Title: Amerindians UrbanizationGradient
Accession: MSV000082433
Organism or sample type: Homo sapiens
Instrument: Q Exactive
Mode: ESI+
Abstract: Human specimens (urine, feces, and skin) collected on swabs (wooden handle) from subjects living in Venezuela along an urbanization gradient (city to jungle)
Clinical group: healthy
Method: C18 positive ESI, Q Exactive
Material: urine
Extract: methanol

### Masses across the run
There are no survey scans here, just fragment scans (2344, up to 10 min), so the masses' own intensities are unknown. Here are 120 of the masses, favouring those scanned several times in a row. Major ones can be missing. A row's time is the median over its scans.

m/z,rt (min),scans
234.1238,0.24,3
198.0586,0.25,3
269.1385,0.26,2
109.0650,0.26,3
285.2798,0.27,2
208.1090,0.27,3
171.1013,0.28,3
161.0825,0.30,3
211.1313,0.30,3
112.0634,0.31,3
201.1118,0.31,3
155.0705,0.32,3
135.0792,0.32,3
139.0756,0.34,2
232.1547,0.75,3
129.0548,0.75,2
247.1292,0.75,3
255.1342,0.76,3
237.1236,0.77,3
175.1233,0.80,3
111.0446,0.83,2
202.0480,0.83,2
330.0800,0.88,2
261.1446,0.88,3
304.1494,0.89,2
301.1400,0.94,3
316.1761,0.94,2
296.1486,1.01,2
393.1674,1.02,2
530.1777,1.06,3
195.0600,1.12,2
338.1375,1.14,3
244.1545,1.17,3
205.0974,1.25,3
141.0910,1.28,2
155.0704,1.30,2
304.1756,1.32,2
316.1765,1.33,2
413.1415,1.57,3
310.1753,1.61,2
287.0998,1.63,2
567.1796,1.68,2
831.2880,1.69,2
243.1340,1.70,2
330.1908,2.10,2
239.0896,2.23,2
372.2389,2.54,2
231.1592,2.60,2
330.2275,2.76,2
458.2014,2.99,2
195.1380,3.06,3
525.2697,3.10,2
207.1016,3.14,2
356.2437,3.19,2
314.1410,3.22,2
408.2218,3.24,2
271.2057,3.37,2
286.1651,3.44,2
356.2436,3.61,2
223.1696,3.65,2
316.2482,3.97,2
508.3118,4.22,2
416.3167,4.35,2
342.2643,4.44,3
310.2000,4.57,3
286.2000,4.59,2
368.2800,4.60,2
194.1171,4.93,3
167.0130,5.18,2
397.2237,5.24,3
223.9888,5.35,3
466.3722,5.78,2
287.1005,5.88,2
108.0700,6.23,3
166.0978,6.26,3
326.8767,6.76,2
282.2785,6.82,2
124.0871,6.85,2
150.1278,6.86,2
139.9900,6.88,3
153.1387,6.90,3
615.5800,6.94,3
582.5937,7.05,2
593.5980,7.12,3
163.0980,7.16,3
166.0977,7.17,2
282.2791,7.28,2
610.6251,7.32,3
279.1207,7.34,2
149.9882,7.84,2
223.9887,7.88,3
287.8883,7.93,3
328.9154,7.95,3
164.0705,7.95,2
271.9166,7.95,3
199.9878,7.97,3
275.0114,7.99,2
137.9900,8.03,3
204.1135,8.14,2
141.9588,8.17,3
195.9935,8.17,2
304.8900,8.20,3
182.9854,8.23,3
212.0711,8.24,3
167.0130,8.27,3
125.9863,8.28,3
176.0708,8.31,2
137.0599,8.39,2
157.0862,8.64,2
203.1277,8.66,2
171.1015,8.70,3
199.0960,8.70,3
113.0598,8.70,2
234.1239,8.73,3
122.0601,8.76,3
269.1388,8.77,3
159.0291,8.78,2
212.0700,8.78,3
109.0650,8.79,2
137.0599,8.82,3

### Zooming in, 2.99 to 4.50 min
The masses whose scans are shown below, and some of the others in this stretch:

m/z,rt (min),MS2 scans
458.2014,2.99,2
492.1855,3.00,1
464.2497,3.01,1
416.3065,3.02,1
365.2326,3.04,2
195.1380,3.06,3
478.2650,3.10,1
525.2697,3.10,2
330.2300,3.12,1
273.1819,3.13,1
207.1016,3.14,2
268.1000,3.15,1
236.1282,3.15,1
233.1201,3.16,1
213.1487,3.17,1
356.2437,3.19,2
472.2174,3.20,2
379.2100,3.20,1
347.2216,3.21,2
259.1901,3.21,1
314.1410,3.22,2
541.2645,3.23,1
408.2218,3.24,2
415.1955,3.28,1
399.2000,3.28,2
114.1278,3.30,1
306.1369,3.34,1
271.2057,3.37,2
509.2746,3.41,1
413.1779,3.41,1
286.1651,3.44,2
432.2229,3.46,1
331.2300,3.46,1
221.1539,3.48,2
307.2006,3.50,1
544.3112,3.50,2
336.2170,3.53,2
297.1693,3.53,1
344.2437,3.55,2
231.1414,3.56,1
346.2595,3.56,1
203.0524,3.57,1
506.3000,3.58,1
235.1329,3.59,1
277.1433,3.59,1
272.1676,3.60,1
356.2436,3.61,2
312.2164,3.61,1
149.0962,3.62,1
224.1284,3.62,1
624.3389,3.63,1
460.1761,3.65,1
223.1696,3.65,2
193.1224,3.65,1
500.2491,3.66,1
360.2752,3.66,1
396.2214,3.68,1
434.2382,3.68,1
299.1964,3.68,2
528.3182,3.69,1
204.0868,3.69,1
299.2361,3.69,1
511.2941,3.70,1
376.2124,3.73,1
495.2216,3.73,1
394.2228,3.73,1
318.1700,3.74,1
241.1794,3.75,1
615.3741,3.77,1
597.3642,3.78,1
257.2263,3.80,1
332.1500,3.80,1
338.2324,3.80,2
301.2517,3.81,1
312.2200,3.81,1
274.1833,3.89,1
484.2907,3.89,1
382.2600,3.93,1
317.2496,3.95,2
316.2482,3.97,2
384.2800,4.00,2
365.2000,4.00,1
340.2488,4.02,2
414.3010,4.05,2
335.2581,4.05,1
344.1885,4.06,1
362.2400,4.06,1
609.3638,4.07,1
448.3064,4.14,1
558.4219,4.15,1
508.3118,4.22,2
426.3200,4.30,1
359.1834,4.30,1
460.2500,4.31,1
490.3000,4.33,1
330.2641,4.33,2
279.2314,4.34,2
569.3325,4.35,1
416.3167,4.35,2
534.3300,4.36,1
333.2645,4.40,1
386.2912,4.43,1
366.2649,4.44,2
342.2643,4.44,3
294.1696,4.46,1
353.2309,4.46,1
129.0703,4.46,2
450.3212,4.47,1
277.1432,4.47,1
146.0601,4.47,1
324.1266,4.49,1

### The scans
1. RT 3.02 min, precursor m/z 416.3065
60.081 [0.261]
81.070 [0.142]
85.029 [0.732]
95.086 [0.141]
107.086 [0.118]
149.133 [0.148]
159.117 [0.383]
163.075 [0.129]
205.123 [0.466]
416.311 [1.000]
Small ions: 159.117 C12H15+, 149.133 C11H17+, 107.086 C8H11+, 95.086 C7H11+, 85.029 C4H5O2+, 81.070 C6H9+, 60.081 C3H10N+.

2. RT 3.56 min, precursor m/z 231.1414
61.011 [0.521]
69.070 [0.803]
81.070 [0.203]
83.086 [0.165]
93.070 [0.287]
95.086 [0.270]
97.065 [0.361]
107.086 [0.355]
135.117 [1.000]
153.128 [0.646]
Ion formula C12H23O2S+; adduct and structure open.
Peak assignments: 61.011 = C2H5S+; 69.070 = C5H9+; 81.070 = C6H9+; 83.086 = C6H11+; 93.070 = C7H9+; 95.086 = C7H11+; 97.065 = C6H9O+; 107.086 = C8H11+; 135.117 = C10H15+; 153.128 = C10H17O+ (loss of C2H6OS)

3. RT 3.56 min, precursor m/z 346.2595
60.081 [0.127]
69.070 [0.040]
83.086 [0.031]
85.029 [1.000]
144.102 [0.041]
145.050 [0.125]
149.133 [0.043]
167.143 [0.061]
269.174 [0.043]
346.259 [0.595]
[M+H]+ of CAR 11:0;O, C18H35NO5 (rule-based lipid annotation).
Peak assignments: 60.081 = C3H10N+; 85.029 = C4H5O2+; 144.102 = C7H14NO2+; 145.050 = C6H9O4+; 149.133 = C11H17+; 167.143 = C11H19O+; 269.174 = C15H25O4+; 346.259 = precursor

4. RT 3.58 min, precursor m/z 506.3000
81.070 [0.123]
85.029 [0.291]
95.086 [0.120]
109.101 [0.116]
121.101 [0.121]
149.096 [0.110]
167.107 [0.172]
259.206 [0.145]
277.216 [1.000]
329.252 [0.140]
C24H44NO10+; most likely C24H40O10 as [M+NH4]+. No structure assigned. Class: Fatty Acyls.
Peak assignments: 81.070 = C6H9+; 85.029 = C4H5O2+; 95.086 = C7H11+; 109.101 = C8H13+; 121.101 = C9H13+; 149.096 = C10H13O+; 167.107 = C10H15O2+; 259.206 = C18H27O+; 277.216 = C18H29O2+

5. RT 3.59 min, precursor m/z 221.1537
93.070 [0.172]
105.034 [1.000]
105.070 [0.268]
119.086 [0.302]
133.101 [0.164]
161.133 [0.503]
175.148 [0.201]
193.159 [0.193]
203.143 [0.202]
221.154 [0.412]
Ion formula C14H21O2+; adduct and structure open.
Peak assignments: 93.070 = C7H9+; 105.034 = C7H5O+; 105.070 = C8H9+; 119.086 = C9H11+; 133.101 = C10H13+ (loss of C4H8O2); 161.133 = C12H17+ (loss of C2H4O2); 175.148 = C13H19+ (loss of CH2O2); 193.159 = C13H21O+ (loss of CO); 203.143 = C14H19O+ (loss of H2O); 221.154 = precursor

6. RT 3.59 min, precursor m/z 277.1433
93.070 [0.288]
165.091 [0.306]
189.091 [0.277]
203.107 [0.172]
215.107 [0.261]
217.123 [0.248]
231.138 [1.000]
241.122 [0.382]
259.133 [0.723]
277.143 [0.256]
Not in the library, but it fragments like 7alpha-Hydroxydehydrocostus lactone (C=C1CCC2(O)C(=C)C(=O)OC2C2C(=C)CCC12) offset by +30.0106 = +CH2O. Formula C16H20O4, [M+H]+. Treat the relationship as a lead only.
Peak assignments: 93.070 = C7H9+; 165.091 = C10H13O2+; 189.091 = C12H13O2+ (loss of C4H8O2); 203.107 = C13H15O2+ (loss of C3H6O2); 217.123 = C14H17O2+ (loss of C2H4O2); 231.138 = C15H19O2+ (loss of CH2O2); 241.122 = C16H17O2+ (loss of 2 H2O); 259.133 = C16H19O3+ (loss of H2O); 277.143 = precursor

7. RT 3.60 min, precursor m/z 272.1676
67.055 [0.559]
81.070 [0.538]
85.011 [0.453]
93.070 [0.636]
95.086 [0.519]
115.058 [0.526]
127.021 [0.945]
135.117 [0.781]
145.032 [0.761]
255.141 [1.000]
Ion formula C14H26NO2S+; adduct and structure open.
Peak assignments: 67.055 = C5H7+; 81.070 = C6H9+; 85.011 = C4H5S+; 93.070 = C7H9+; 95.086 = C7H11+; 115.058 = C6H11S+; 127.021 = C6H7OS+; 135.117 = C10H15+; 145.032 = C6H9O2S+; 255.141 = C14H23O2S+ (loss of NH3)

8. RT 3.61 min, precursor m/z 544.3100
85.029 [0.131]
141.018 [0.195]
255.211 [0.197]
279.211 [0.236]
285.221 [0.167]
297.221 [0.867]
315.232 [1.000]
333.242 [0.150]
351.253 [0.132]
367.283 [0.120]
C27H46NO10+; most likely C27H42O10 as [M+NH4]+. No structure assigned. Class: Steroids and steroid derivatives.
Peak assignments: 85.029 = C4H5O2+; 141.018 = C6H5O4+; 255.211 = C19H27+; 279.211 = C21H27+; 285.221 = C20H29O+; 297.221 = C21H29O+; 315.232 = C21H31O2+; 333.242 = C21H33O3+; 351.253 = C21H35O4+

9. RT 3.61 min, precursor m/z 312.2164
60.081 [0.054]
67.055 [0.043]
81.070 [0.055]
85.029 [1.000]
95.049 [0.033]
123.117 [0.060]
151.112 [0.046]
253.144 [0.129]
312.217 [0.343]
Fragments are those of a acylcarnitine. Mass fits CAR 10:2, C17H29NO4, as [M+H]+.
Peak assignments: 60.081 = C3H10N+; 67.055 = C5H7+; 81.070 = C6H9+; 85.029 = C4H5O2+; 123.117 = C9H15+; 151.112 = C10H15O+; 253.144 = C14H21O4+ (loss of C3H9N); 312.217 = precursor

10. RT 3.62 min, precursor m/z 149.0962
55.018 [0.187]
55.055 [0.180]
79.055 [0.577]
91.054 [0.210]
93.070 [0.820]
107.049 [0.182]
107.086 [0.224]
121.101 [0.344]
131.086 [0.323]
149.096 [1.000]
Ion formula C10H13O+; adduct and structure open. Possibly formed in the source.
Peak assignments: 55.018 = C3H3O+ (loss of C7H10); 55.055 = C4H7+ (loss of C6H6O); 79.055 = C6H7+ (loss of C4H6O); 91.054 = C7H7+ (loss of C3H6O); 93.070 = C7H9+ (loss of C3H4O); 107.049 = C7H7O+ (loss of C3H6); 107.086 = C8H11+ (loss of C2H2O); 121.101 = C9H13+ (loss of CO); 131.086 = C10H11+ (loss of H2O); 149.096 = precursor

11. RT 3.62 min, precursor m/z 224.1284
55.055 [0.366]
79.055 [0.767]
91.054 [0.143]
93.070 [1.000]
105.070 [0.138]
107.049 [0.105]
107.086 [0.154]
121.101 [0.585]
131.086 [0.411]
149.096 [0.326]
Ion formula C12H18NO3+; adduct and structure open. Class: Carboxylic acids and derivatives.
Peak assignments: 55.055 = C4H7+; 79.055 = C6H7+; 91.054 = C7H7+; 93.070 = C7H9+; 105.070 = C8H9+; 107.049 = C7H7O+; 107.086 = C8H11+; 121.101 = C9H13+; 131.086 = C10H11+ (loss of C2H7NO3); 149.096 = C10H13O+ (loss of C2H5NO2)

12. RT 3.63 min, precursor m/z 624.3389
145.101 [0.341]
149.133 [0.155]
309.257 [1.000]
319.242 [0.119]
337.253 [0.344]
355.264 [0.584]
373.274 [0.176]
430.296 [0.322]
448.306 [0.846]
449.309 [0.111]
C32H50NO11+; most likely C32H49NO11 as [M+H]+. No structure assigned. Class: Steroids and steroid derivatives.
Peak assignments: 145.101 = C11H13+; 149.133 = C11H17+; 309.257 = C23H33+; 319.242 = C24H31+; 337.253 = C24H33O+; 355.264 = C24H35O2+; 373.274 = C24H37O3+; 430.296 = C26H40NO4+; 448.306 = C26H42NO5+

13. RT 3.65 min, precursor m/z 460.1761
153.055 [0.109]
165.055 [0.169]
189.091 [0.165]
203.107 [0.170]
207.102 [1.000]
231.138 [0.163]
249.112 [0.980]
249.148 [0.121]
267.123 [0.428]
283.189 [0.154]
Tentative formulas, best first: C27H26NO6+, score 0.69; C19H30N3O8S+, score 0.21. Under C27H26NO6+: fragment formulas: 267.123 C14H19O5+, 249.112 C14H17O4+, 231.138 C15H19O2+, 207.102 C12H15O3+, 203.107 C13H15O2+, 189.091 C12H13O2+, 165.055 C9H9O3+, 153.055 C8H9O3+.

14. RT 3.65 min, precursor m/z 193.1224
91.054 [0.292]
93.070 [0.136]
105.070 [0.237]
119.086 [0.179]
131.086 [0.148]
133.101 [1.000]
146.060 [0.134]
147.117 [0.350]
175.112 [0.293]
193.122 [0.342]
Ion formula C12H17O2+; adduct and structure open. Possibly formed in the source.
Peak assignments: 91.054 = C7H7+; 93.070 = C7H9+; 105.070 = C8H9+ (loss of C4H8O2); 119.086 = C9H11+ (loss of C3H6O2); 131.086 = C10H11+ (loss of C2H6O2); 133.101 = C10H13+ (loss of C2H4O2); 147.117 = C11H15+ (loss of CH2O2); 175.112 = C12H15O+ (loss of H2O); 193.122 = precursor

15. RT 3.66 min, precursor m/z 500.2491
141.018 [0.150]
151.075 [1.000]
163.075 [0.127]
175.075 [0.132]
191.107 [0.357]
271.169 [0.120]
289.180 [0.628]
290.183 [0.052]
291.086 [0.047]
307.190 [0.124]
C24H38NO10+; most likely C24H34O10 as [M+NH4]+. No structure assigned.
Peak assignments: 141.018 = C6H5O4+; 151.075 = C9H11O2+; 163.075 = C10H11O2+; 175.075 = C11H11O2+; 191.107 = C12H15O2+; 271.169 = C18H23O2+; 289.180 = C18H25O3+; 307.190 = C18H27O4+

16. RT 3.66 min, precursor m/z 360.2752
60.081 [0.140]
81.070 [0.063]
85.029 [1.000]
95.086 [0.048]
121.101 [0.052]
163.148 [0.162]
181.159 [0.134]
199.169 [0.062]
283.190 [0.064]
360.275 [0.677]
Level 3: CAR 12:0;O | C19H37NO5 | [M+H]+.
Peak assignments: 60.081 = C3H10N+; 81.070 = C6H9+; 85.029 = C4H5O2+; 95.086 = C7H11+; 121.101 = C9H13+; 163.148 = C12H19+; 181.159 = C12H21O+; 199.169 = C12H23O2+; 283.190 = C16H27O4+; 360.275 = precursor

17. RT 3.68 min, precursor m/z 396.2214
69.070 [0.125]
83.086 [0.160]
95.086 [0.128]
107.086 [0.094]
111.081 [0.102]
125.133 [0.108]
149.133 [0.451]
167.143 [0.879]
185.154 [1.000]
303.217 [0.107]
C17H34NO9+; most likely C17H30O9 as [M+NH4]+. No structure assigned.
Peak assignments: 69.070 = C5H9+; 83.086 = C6H11+; 95.086 = C7H11+; 107.086 = C8H11+; 111.081 = C7H11O+; 125.133 = C9H17+; 149.133 = C11H17+; 167.143 = C11H19O+; 185.154 = C11H21O2+; 303.217 = C16H31O5+ (loss of CH3NO4)

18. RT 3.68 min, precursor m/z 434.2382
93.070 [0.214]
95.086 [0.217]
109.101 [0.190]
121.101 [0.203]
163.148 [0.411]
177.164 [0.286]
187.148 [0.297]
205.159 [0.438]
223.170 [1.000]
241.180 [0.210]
C20H36NO9+; most likely C20H32O9 as [M+NH4]+. No structure assigned.
Peak assignments: 93.070 = C7H9+; 95.086 = C7H11+; 109.101 = C8H13+; 121.101 = C9H13+; 163.148 = C12H19+; 177.164 = C13H21+; 187.148 = C14H19+; 205.159 = C14H21O+; 223.170 = C14H23O2+; 241.180 = C14H25O3+

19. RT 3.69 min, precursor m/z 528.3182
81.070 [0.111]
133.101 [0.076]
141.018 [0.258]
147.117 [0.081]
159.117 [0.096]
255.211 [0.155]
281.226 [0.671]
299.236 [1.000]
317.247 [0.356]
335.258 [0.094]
C27H46NO9+; most likely C27H42O9 as [M+NH4]+. No structure assigned. Class: Steroids and steroid derivatives.
Peak assignments: 81.070 = C6H9+; 133.101 = C10H13+; 141.018 = C6H5O4+; 147.117 = C11H15+; 159.117 = C12H15+; 255.211 = C19H27+; 281.226 = C21H29+; 299.236 = C21H31O+; 317.247 = C21H33O2+; 335.258 = C21H35O3+

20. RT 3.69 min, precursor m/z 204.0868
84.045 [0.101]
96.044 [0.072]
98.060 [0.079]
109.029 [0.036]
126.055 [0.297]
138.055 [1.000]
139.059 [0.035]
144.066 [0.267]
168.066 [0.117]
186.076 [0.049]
Ion formula C8H14NO5+; adduct and structure open. Class: Organooxygen compounds.
Peak assignments: 84.045 = C4H6NO+; 96.044 = C5H6NO+; 98.060 = C5H8NO+; 126.055 = C6H8NO2+ (loss of C2H6O3); 138.055 = C7H8NO2+; 144.066 = C6H10NO3+ (loss of C2H4O2); 168.066 = C8H10NO3+ (loss of 2 H2O); 186.076 = C8H12NO4+ (loss of H2O)

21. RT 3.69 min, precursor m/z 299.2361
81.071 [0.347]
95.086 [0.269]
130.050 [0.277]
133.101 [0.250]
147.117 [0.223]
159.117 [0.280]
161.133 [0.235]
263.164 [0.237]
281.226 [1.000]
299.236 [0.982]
Ion formula C21H31O+; adduct and structure open.
Peak assignments: 81.071 = C6H9+; 95.086 = C7H11+; 133.101 = C10H13+; 147.117 = C11H15+; 159.117 = C12H15+; 161.133 = C12H17+; 281.226 = C21H29+ (loss of H2O); 299.236 = precursor

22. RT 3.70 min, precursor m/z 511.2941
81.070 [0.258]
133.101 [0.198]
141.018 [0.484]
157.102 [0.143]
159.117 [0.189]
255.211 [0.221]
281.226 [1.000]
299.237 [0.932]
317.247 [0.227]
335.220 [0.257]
C27H43O9+; most likely C27H42O9 as [M+H]+. No structure assigned. Class: Steroids and steroid derivatives.
Peak assignments: 81.070 = C6H9+; 133.101 = C10H13+; 141.018 = C6H5O4+; 157.102 = C12H13+; 159.117 = C12H15+; 255.211 = C19H27+; 281.226 = C21H29+; 299.237 = C21H31O+; 317.247 = C21H33O2+

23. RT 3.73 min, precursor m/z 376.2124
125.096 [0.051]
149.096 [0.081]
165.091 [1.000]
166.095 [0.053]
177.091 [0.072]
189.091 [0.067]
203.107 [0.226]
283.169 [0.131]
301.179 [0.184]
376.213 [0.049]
Ion formula C21H30NO5+; adduct and structure open.
Peak assignments: 125.096 = C8H13O+; 149.096 = C10H13O+; 165.091 = C10H13O2+; 177.091 = C11H13O2+; 189.091 = C12H13O2+; 203.107 = C13H15O2+; 283.169 = C19H23O2+ (loss of C2H7NO3); 301.179 = C19H25O3+ (loss of C2H5NO2); 376.213 = precursor

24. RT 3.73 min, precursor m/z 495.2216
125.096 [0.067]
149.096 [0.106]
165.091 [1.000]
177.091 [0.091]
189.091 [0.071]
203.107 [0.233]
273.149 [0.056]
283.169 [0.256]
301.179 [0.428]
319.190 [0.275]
Ion formula C25H35O10+; adduct and structure open.
Peak assignments: 125.096 = C8H13O+; 149.096 = C10H13O+; 165.091 = C10H13O2+; 177.091 = C11H13O2+; 189.091 = C12H13O2+; 203.107 = C13H15O2+; 273.149 = C17H21O3+; 283.169 = C19H23O2+; 301.179 = C19H25O3+; 319.190 = C19H27O4+

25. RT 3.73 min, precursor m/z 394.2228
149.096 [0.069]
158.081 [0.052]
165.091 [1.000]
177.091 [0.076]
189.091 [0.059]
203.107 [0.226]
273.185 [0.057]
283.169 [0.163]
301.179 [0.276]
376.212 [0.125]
C21H32NO6+; most likely C21H31NO6 as [M+H]+. No structure assigned.
Peak assignments: 149.096 = C10H13O+; 158.081 = C7H12NO3+; 165.091 = C10H13O2+; 177.091 = C11H13O2+; 189.091 = C12H13O2+; 203.107 = C13H15O2+; 273.185 = C18H25O2+; 283.169 = C19H23O2+; 301.179 = C19H25O3+ (loss of C2H7NO3); 376.212 = C21H30NO5+ (loss of H2O)

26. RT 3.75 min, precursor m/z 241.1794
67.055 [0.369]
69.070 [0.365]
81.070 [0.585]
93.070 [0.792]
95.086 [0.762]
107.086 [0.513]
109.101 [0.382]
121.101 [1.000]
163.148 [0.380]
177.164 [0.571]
Ion formula C14H25O3+; adduct and structure open. This ion alone may not settle the call.
Peak assignments: 67.055 = C5H7+; 69.070 = C5H9+; 81.070 = C6H9+; 93.070 = C7H9+; 95.086 = C7H11+; 107.086 = C8H11+; 109.101 = C8H13+; 121.101 = C9H13+; 163.148 = C12H19+ (loss of C2H6O3); 177.164 = C13H21+ (loss of CH2O2 + H2O)

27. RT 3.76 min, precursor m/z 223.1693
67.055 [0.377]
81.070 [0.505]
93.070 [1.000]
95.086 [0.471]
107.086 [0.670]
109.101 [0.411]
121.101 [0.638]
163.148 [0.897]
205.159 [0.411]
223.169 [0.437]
Ion formula C14H23O2+; adduct and structure open.
Peak assignments: 67.055 = C5H7+; 81.070 = C6H9+; 93.070 = C7H9+; 95.086 = C7H11+; 107.086 = C8H11+; 109.101 = C8H13+; 121.101 = C9H13+; 163.148 = C12H19+ (loss of C2H4O2); 205.159 = C14H21O+ (loss of H2O); 223.169 = precursor

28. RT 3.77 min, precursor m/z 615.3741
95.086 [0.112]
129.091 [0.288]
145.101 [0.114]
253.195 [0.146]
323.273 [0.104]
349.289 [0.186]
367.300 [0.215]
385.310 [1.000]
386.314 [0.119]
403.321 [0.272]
C32H55O11+; most likely C32H54O11 as [M+H]+. No structure assigned. Class: Steroids and steroid derivatives.
Peak assignments: 95.086 = C7H11+; 129.091 = C7H13O2+; 145.101 = C11H13+; 253.195 = C19H25+; 323.273 = C24H35+; 385.310 = C26H41O2+; 403.321 = C26H43O3+
Candidates for C32H54O11 [M+H]+, with the chance of each: CC(O)C(O)CCC(C)C1CCC2C3C(O)CC4CC(OC5OC(C(=O)O)C(O)C(O)C5O)CCC4(C)C3CC(O)C12C (in silico) 0.08; CC(CCC(OC1OC(C(=O)O)C(O)C(O)C1O)C(O)CO)C1CCC2C3C(O)CC4CC(O)CCC4(C)C3CCC12C (in silico) 0.03; something else 0.89

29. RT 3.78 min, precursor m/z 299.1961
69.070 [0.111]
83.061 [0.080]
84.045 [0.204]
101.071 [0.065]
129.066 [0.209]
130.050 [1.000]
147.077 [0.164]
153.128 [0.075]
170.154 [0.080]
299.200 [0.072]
Ion formula C15H27N2O4+; adduct and structure open. Class: Carboxylic acids and derivatives.
Peak assignments: 69.070 = C5H9+; 83.061 = C4H7N2+; 84.045 = C4H6NO+; 101.071 = C4H9N2O+; 129.066 = C5H9N2O2+; 130.050 = C5H8NO3+; 147.077 = C5H11N2O3+; 153.128 = C10H17O+; 170.154 = C10H20NO+; 299.200 = precursor

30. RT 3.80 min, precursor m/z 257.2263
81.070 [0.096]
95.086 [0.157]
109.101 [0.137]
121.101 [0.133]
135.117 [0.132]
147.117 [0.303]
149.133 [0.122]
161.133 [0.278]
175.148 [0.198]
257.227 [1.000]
Ion formula C19H29+; adduct and structure open. Class: Steroids and steroid derivatives.
Peak assignments: 81.070 = C6H9+; 95.086 = C7H11+; 109.101 = C8H13+; 121.101 = C9H13+; 135.117 = C10H15+; 147.117 = C11H15+; 149.133 = C11H17+; 161.133 = C12H17+ (loss of C7H12); 175.148 = C13H19+ (loss of C6H10); 257.227 = precursor
Candidates, with the chance of each: Androstane-3,17-diol, CC12CCC3C(CCC4CC(O)CCC43C)C1CCC2O as [M+H-2H2O]+ 0.10; CC12CCCC1C1CC=C3CC(O)CCC3(C)C1CC2 as [M+H-H2O]+ 0.09; CC12CCCC=C1CCC1C2CCC2(C)C(O)CCC12 as [M+H-H2O]+ 0.09; something else 0.72

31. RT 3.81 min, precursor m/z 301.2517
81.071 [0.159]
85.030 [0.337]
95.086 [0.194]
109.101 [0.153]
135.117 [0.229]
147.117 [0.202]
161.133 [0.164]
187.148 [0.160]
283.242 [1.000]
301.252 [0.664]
Ion formula C21H33O+; adduct and structure open. Class: Steroids and steroid derivatives.
Peak assignments: 95.086 = C7H11+; 109.101 = C8H13+; 135.117 = C10H15+; 147.117 = C11H15+; 161.133 = C12H17+; 187.148 = C14H19+; 283.242 = C21H31+ (loss of H2O); 301.252 = precursor

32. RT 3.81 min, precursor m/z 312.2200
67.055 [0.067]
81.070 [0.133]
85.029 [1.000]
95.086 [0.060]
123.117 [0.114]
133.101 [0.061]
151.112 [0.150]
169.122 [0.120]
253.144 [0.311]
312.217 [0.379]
Small ions: 133.101 C10H13+, 123.117 C9H15+, 95.086 C7H11+, 85.029 C4H5O2+, 81.070 C6H9+, 67.055 C5H7+.

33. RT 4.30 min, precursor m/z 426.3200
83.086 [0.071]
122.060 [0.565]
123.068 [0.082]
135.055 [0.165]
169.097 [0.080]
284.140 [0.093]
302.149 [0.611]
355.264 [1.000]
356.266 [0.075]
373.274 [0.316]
Ion formula C24H44NO5+; adduct and structure open. Class: Steroids and steroid derivatives. A better scan would help confirm this.
Peak assignments: 83.086 = C6H11+; 355.264 = C24H35O2+; 373.274 = C24H37O3+ (loss of 2 H2O + NH3)

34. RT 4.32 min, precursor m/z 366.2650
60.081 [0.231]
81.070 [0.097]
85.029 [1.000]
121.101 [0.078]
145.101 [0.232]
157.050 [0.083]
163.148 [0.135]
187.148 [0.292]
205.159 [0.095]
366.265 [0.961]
Level 3: CAR 14:3 | C21H35NO4 | [M+H]+.
Peak assignments: 60.081 = C3H10N+; 81.070 = C6H9+; 85.029 = C4H5O2+; 121.101 = C9H13+; 145.101 = C11H13+; 157.050 = C7H9O4+; 163.148 = C12H19+; 187.148 = C14H19+; 205.159 = C14H21O+; 366.265 = precursor

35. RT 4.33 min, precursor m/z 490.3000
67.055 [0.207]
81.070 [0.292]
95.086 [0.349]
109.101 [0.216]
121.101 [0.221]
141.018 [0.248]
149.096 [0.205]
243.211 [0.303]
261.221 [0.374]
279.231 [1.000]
C24H44NO9+; most likely C24H40O9 as [M+NH4]+. No structure assigned. Class: Fatty Acyls.
Peak assignments: 67.055 = C5H7+; 81.070 = C6H9+; 95.086 = C7H11+; 109.101 = C8H13+; 121.101 = C9H13+; 141.018 = C6H5O4+; 149.096 = C10H13O+; 243.211 = C18H27+; 261.221 = C18H29O+; 279.231 = C18H31O2+

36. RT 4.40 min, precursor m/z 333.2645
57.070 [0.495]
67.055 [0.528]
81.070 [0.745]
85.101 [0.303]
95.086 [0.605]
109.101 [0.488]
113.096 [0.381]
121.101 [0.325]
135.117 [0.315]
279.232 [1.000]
Level 3: related to FA 18:1;O2, with +H2O (+18.0106 Da). Ion formula C18H37O5+. The formula is firmer than the structure.
Peak assignments: 57.070 = C4H9+; 67.055 = C5H7+; 81.070 = C6H9+; 85.101 = C6H13+; 95.086 = C7H11+; 109.101 = C8H13+; 113.096 = C7H13O+; 121.101 = C9H13+; 135.117 = C10H15+; 279.232 = C18H31O2+ (loss of 3 H2O)

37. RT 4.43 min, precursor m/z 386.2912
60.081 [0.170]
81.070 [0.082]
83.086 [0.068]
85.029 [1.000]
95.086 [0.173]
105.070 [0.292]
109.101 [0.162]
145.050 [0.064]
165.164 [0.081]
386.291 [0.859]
[M+H]+ of CAR 14:1;O, C21H39NO5 (rule-based lipid annotation). The places of the oxygens and of any double bond are not determined.
Peak assignments: 60.081 = C3H10N+; 81.070 = C6H9+; 83.086 = C6H11+; 85.029 = C4H5O2+; 95.086 = C7H11+; 105.070 = C8H9+; 109.101 = C8H13+; 145.050 = C6H9O4+; 165.164 = C12H21+; 386.291 = precursor

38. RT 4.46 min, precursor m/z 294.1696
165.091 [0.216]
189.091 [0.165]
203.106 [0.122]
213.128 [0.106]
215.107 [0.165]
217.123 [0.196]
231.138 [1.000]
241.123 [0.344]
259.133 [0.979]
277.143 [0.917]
Ion formula C16H24NO4+; adduct and structure open.
Peak assignments: 165.091 = C10H13O2+; 189.091 = C12H13O2+; 203.106 = C13H15O2+ (loss of C3H9NO2); 213.128 = C15H17O+; 215.107 = C14H15O2+; 217.123 = C14H17O2+ (loss of C2H7NO2); 231.138 = C15H19O2+ (loss of CH5NO2); 241.123 = C16H17O2+ (loss of 2 H2O + NH3); 259.133 = C16H19O3+ (loss of H2O + NH3); 277.143 = C16H21O4+ (loss of NH3)

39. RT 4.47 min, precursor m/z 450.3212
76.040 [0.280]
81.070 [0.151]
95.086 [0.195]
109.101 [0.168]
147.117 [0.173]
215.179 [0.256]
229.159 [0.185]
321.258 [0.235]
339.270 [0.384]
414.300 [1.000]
Level 2: Glycoursodeoxycholic acid | C26H43NO5 | [M+H]+ | CC(CCC(=O)NCC(=O)O)C1CCC2C3C(O)CC4CC(O)CCC4(C)C3CCC12C The spectrum does not separate it from glycodeoxycholic acid (CC(CCC(=O)NCC(=O)O)C1CCC2C3CCC4CC(O)CCC4(C)C3CC(O)C12C). Belongs to Lipids and lipid-like molecules / Steroids and steroid derivatives.
Peak assignments: 76.040 = C2H6NO2+; 81.070 = C6H9+; 95.086 = C7H11+; 109.101 = C8H13+; 147.117 = C11H15+; 215.179 = C16H23+; 229.159 = C16H21O+; 321.258 = C24H33+; 339.270 = C24H35O+; 414.300 = C26H40NO3+ (loss of 2 H2O)

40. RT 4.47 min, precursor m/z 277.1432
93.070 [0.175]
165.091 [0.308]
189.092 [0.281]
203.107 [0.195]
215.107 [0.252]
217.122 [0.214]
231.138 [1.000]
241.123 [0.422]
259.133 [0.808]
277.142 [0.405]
Ion formula C16H21O4+; adduct and structure open.
Peak assignments: 93.070 = C7H9+; 165.091 = C10H13O2+; 189.092 = C12H13O2+ (loss of C4H8O2); 203.107 = C13H15O2+ (loss of C3H6O2); 215.107 = C14H15O2+ (loss of C2H6O2); 217.122 = C14H17O2+ (loss of C2H4O2); 231.138 = C15H19O2+ (loss of CH2O2); 241.123 = C16H17O2+ (loss of 2 H2O); 259.133 = C16H19O3+ (loss of H2O); 277.142 = precursor

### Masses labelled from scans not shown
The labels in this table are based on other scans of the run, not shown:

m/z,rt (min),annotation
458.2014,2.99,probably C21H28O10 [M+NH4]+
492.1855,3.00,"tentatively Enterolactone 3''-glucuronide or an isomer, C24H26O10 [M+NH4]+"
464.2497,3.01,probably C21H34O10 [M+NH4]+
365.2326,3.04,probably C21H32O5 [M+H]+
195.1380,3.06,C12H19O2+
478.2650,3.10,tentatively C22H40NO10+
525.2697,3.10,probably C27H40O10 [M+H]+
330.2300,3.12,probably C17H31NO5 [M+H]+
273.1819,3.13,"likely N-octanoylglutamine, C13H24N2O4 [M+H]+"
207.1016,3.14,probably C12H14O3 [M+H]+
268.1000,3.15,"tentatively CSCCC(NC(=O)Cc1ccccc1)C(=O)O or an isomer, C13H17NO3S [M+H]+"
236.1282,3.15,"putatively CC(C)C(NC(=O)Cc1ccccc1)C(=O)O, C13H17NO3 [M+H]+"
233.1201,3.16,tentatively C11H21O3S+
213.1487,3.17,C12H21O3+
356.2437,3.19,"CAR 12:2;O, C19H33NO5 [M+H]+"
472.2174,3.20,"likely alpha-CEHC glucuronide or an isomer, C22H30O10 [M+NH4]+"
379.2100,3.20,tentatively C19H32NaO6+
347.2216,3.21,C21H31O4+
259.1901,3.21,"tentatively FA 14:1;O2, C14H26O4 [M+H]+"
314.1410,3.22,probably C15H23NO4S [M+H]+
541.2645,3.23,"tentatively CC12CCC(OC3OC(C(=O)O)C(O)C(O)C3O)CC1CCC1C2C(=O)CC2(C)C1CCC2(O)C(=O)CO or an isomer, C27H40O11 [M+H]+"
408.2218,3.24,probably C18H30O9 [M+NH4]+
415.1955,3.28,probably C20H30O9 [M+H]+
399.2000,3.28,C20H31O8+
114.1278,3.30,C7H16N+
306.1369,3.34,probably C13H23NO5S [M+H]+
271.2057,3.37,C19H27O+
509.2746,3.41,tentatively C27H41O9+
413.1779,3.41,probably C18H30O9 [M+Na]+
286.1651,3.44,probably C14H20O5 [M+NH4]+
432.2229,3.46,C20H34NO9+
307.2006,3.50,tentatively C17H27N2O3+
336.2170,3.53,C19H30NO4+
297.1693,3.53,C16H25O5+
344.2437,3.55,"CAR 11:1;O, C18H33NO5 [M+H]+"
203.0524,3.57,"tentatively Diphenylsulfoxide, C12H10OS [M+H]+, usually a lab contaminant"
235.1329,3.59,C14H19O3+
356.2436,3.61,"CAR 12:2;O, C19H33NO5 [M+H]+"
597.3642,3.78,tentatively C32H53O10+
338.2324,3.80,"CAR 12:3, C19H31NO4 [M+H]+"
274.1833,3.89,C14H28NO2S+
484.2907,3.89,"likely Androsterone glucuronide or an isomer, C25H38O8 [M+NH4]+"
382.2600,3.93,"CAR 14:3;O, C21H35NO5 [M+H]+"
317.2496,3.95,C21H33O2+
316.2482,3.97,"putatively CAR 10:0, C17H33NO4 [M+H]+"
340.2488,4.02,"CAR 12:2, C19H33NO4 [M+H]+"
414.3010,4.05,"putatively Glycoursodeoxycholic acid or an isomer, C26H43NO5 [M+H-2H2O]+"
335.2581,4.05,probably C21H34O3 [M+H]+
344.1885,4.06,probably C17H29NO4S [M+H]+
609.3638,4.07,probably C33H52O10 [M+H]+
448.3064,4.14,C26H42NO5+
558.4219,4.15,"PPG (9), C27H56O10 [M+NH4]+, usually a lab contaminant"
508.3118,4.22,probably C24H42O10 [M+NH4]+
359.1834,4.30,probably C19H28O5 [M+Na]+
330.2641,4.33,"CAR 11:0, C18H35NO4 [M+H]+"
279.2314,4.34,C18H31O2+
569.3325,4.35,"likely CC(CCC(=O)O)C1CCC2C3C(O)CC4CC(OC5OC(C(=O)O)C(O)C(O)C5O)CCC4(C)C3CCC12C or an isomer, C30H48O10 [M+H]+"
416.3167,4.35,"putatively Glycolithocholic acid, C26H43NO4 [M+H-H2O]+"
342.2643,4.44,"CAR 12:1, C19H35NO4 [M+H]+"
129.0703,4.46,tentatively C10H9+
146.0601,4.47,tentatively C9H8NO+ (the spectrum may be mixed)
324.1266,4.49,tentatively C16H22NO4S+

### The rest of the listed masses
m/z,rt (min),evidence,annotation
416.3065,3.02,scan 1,unlabelled
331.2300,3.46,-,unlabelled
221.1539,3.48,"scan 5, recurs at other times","C14H21O2+ (perhaps background, or a peak's tail)"
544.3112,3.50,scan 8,probably C27H42O10 [M+NH4]+
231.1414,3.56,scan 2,C12H23O2S+
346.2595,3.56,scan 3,"CAR 11:0;O, C18H35NO5 [M+H]+"
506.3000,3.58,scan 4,probably C24H40O10 [M+NH4]+
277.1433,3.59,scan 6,probably C16H20O4 [M+H]+
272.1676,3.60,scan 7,C14H26NO2S+
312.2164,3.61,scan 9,"CAR 10:2, C17H29NO4 [M+H]+"
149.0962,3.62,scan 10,C10H13O+
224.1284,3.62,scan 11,C12H18NO3+
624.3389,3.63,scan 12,probably C32H49NO11 [M+H]+
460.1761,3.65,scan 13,unlabelled
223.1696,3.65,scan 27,C14H23O2+
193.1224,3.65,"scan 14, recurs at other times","C12H17O2+ (perhaps background, or a peak's tail)"
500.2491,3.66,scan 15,probably C24H34O10 [M+NH4]+
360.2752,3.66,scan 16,"CAR 12:0;O, C19H37NO5 [M+H]+"
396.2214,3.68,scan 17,probably C17H30O9 [M+NH4]+
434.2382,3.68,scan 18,probably C20H32O9 [M+NH4]+
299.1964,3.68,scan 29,C15H27N2O4+
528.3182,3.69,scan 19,probably C27H42O9 [M+NH4]+
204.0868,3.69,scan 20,C8H14NO5+
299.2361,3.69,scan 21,C21H31O+
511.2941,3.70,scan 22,probably C27H42O9 [M+H]+
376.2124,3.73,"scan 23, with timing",probably [M+H-H2O]+ of the molecule that gives 394.2228 (C21H31NO6)
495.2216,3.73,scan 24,C25H35O10+
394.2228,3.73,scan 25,probably C21H31NO6 [M+H]+
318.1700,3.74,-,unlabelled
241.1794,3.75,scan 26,probably C14H25O3+
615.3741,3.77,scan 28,probably C32H54O11 [M+H]+
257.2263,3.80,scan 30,C19H29+
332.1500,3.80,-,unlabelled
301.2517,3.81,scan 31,C21H33O+
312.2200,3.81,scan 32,unlabelled
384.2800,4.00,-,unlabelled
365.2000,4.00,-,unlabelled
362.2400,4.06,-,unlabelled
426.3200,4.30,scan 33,probably C24H44NO5+
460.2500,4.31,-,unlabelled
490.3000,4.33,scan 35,probably C24H40O9 [M+NH4]+
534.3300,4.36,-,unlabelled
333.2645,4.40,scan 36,C18H37O5+
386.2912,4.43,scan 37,"CAR 14:1;O, C21H39NO5 [M+H]+"
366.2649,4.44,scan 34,"CAR 14:3, C21H35NO4 [M+H]+"
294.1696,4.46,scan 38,C16H24NO4+
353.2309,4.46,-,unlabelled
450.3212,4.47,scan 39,"putatively Glycoursodeoxycholic acid or an isomer, C26H43NO5 [M+H]+"
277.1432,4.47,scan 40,C16H21O4+

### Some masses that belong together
- At 3.73 min, 2 masses probably come from one molecule, C21H31NO6: 394.2228 [M+H]+ and 376.2124 [M+H-H2O]+.